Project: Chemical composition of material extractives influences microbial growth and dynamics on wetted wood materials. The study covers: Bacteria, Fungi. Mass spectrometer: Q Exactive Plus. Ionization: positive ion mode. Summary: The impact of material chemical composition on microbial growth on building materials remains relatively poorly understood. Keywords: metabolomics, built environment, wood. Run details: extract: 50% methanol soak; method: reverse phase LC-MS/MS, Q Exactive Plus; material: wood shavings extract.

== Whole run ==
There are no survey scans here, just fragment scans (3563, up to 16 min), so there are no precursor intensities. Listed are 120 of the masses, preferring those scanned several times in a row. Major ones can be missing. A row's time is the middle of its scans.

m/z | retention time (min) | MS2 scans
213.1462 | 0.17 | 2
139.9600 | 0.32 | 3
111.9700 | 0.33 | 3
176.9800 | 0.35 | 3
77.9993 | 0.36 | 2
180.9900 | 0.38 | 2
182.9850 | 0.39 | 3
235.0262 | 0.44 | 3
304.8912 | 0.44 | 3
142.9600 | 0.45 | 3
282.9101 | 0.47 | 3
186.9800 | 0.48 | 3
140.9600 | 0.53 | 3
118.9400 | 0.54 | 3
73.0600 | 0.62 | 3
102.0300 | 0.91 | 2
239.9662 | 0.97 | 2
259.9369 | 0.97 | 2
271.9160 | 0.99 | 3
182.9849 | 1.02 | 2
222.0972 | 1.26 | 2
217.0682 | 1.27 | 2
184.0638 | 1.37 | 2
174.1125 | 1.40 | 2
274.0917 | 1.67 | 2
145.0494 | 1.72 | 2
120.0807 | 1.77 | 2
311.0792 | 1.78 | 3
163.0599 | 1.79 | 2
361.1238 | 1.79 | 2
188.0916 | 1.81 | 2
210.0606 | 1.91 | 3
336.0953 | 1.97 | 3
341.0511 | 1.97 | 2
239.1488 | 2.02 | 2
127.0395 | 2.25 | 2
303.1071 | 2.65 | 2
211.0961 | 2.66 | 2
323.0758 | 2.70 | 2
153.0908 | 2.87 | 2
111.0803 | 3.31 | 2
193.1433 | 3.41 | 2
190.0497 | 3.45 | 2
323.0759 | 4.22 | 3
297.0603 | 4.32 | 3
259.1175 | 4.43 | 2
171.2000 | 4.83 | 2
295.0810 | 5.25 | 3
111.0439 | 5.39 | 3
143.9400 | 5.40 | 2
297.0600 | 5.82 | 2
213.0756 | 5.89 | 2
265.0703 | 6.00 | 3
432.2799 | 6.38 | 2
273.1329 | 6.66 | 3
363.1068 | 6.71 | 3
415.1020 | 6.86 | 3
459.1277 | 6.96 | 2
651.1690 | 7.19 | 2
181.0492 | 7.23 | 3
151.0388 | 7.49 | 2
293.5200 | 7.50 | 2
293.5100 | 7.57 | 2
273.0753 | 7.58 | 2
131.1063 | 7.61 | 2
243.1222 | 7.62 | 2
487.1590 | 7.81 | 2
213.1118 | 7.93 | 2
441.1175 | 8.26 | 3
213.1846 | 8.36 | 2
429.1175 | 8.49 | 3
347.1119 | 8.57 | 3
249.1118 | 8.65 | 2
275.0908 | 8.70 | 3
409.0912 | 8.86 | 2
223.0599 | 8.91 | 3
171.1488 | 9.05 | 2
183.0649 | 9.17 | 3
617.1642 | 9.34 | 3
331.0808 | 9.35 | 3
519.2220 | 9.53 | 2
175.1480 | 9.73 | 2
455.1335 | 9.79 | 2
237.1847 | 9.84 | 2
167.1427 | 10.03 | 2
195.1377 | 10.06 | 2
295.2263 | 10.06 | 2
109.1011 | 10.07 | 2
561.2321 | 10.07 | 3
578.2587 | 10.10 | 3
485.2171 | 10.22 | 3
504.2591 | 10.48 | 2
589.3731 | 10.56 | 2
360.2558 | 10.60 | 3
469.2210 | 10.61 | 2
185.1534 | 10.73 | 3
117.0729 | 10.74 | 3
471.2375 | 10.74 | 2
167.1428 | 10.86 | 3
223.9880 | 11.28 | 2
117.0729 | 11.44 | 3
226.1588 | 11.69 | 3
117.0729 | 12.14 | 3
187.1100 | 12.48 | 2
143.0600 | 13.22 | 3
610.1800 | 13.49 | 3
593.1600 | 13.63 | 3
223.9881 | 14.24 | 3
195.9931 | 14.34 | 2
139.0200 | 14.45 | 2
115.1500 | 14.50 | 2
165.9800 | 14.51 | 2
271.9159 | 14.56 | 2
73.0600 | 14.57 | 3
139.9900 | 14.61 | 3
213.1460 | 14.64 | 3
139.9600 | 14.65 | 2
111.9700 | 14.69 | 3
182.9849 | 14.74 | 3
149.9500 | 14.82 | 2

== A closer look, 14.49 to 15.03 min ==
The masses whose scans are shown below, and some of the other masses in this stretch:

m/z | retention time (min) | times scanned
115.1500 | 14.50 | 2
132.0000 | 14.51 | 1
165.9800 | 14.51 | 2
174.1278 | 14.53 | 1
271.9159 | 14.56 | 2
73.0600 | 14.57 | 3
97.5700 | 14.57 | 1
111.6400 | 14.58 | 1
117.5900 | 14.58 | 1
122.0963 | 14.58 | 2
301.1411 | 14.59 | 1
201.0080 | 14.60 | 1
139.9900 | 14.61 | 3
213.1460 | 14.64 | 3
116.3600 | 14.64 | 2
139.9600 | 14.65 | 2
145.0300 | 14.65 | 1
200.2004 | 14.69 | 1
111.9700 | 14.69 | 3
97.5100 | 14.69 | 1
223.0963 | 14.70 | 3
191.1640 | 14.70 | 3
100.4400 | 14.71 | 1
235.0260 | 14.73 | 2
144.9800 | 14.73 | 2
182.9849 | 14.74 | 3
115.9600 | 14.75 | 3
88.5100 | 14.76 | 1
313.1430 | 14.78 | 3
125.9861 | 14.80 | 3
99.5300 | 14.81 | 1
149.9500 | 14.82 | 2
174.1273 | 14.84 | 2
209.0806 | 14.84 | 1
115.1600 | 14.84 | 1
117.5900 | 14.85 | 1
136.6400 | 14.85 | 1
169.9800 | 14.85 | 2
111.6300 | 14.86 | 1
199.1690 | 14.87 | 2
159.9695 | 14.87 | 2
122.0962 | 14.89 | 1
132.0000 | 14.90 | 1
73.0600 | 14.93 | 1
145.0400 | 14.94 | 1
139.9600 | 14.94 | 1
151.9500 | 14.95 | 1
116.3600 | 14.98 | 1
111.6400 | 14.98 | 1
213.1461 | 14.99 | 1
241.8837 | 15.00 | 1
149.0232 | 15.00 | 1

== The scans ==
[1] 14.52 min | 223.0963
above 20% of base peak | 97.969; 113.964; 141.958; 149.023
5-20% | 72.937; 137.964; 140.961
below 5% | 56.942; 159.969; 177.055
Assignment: [M+H]+ of C12H14O4, probably Diethyl phthalate, CCOC(=O)c1ccccc1C(=O)OCC. Some main peaks are unassigned, so the spectrum may be mixed.

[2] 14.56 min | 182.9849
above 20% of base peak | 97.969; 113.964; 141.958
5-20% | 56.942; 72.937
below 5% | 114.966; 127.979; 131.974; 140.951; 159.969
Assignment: Reads as inorganic or metal-containing ion. Estimated probability 0.80.

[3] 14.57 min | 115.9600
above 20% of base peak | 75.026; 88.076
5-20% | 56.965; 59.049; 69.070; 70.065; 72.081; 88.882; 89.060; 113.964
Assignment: Not annotated.

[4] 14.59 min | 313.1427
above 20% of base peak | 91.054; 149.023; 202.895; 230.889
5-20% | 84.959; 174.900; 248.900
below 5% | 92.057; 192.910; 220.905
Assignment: [M+H]+ of C19H20O4; a weak lead is Benzyl butyl phthalate, CCCCOC(=O)c1ccccc1C(=O)OCc1ccccc1 or something close to it. Estimated probability 0.51. Class: Benzene and substituted derivatives.
Peaks: m/z 91.054 C7H7+ | m/z 149.023 C8H5O3+

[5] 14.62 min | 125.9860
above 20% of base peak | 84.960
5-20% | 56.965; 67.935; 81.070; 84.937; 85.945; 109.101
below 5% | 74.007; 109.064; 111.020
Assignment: Unassigned.

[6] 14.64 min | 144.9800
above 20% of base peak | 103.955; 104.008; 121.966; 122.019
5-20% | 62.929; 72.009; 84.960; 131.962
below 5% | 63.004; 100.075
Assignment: Reads as inorganic or metal-containing ion. Estimated probability 0.80.

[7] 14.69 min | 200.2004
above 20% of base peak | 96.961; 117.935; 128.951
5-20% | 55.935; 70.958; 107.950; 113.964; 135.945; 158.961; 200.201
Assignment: Best ion formula, uncertain: C12H26NO+. This spectrum alone may not be enough to confirm it. Some main peaks are unassigned, so the spectrum may be mixed.

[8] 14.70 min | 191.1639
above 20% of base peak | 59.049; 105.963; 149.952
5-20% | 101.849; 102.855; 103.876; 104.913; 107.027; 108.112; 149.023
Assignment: The ion is C10H23O3+. A better scan would help confirm this. Some main peaks are unassigned, so the spectrum may be mixed.

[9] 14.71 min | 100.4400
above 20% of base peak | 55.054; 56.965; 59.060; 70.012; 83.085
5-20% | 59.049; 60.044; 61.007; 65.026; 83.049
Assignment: Not annotated.

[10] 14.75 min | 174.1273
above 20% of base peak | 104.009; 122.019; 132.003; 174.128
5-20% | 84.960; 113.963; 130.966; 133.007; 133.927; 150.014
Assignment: Best ion formula, uncertain: C12H16N+. This spectrum alone may not be enough to confirm it. Some main peaks are unassigned, so the spectrum may be mixed.

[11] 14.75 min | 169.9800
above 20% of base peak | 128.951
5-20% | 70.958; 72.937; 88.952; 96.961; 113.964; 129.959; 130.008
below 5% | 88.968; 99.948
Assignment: Reads as inorganic or metal-containing ion. Estimated probability 0.80.

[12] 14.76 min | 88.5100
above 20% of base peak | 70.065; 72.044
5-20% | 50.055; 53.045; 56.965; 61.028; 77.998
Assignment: No annotation.

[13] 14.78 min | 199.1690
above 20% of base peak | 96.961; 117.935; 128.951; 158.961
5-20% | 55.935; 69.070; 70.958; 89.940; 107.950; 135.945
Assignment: Best ion formula, uncertain: C12H23O2+. Some main peaks are unassigned, so the spectrum may be mixed.

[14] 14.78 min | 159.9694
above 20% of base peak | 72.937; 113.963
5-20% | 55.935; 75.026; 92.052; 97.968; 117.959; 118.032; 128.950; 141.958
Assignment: Reads as inorganic or metal-containing ion. Estimated probability 0.80.

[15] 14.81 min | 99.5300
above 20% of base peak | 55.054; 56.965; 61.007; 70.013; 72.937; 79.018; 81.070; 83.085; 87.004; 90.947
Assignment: Unknown.

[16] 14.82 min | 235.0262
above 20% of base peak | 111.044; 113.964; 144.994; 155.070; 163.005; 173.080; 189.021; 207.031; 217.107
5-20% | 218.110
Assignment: Probably not a sample metabolite as such: iron adduct ion, FeC7H15O5+. A better scan would help confirm this. Estimated probability 0.88.

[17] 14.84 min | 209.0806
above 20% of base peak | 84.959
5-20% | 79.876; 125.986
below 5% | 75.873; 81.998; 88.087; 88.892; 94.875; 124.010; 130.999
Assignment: The ion is C11H13O4+. A better scan would help confirm this. Some main peaks are unassigned, so the spectrum may be mixed.

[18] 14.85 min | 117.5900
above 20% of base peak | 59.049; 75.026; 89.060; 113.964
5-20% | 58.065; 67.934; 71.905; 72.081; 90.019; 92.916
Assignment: No annotation.

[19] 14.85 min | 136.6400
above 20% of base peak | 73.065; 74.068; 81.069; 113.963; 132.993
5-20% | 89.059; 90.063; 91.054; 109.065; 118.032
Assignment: Not annotated.

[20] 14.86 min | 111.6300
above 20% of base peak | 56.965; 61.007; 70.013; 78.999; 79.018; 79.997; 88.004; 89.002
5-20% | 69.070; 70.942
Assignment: Unknown.

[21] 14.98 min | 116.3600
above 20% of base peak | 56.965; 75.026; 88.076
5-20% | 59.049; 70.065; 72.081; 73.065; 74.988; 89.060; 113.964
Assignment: Unassigned.

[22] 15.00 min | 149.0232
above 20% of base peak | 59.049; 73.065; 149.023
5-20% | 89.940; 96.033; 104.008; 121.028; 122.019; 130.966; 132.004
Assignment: Best ion formula, uncertain: C8H5O3+. Possibly formed in the source.

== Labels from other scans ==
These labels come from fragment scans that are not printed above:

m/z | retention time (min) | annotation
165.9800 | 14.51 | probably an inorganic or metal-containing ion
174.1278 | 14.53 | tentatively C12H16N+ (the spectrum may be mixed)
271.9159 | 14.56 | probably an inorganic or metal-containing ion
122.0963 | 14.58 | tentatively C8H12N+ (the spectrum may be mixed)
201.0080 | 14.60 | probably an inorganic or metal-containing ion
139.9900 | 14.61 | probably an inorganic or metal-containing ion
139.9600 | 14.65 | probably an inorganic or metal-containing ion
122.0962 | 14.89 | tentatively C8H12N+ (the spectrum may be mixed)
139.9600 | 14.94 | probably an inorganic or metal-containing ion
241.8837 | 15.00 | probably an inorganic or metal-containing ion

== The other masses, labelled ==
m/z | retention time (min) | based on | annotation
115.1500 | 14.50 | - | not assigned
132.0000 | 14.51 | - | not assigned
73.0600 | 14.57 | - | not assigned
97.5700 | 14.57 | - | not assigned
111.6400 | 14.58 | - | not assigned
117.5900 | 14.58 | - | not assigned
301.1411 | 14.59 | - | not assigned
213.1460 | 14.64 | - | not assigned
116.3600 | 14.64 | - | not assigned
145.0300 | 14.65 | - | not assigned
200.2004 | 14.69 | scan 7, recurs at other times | tentatively C12H26NO+ (the spectrum may be mixed) (perhaps background, or a peak's tail)
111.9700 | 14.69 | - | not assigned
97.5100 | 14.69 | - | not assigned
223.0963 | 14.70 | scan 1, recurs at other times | likely Diethyl phthalate, C12H14O4 [M+H]+ (the spectrum may be mixed), usually a lab contaminant (perhaps background, or a peak's tail)
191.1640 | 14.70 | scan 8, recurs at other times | probably C10H23O3+ (the spectrum may be mixed) (perhaps background, or a peak's tail)
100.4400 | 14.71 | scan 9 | not assigned
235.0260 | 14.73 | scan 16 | probably an iron adduct ion
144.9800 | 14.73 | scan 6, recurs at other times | probably an inorganic or metal-containing ion (perhaps background, or a peak's tail)
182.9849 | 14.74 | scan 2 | probably an inorganic or metal-containing ion
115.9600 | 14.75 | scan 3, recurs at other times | not assigned (perhaps background, or a peak's tail)
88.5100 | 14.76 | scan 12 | not assigned
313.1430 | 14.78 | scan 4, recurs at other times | tentatively Benzyl butyl phthalate or an isomer, C19H20O4 [M+H]+, usually a lab contaminant (perhaps background, or a peak's tail)
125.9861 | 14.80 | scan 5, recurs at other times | not assigned (perhaps background, or a peak's tail)
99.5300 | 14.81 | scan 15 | not assigned
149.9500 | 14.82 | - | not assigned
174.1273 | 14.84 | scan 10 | tentatively C12H16N+ (the spectrum may be mixed)
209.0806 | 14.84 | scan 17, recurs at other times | probably C11H13O4+ (the spectrum may be mixed) (perhaps background, or a peak's tail)
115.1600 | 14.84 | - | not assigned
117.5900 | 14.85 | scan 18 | not assigned
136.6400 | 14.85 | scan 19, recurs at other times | not assigned (perhaps background, or a peak's tail)
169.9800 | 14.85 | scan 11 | probably an inorganic or metal-containing ion
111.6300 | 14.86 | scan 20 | not assigned
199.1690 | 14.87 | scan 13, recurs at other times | tentatively C12H23O2+ (the spectrum may be mixed) (perhaps background, or a peak's tail)
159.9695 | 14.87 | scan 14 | probably an inorganic or metal-containing ion
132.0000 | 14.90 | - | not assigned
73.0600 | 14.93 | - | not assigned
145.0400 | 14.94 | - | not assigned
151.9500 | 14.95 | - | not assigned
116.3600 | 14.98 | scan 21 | not assigned
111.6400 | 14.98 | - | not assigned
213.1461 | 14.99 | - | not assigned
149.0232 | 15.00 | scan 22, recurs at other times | tentatively C8H5O3+ (perhaps background, or a peak's tail)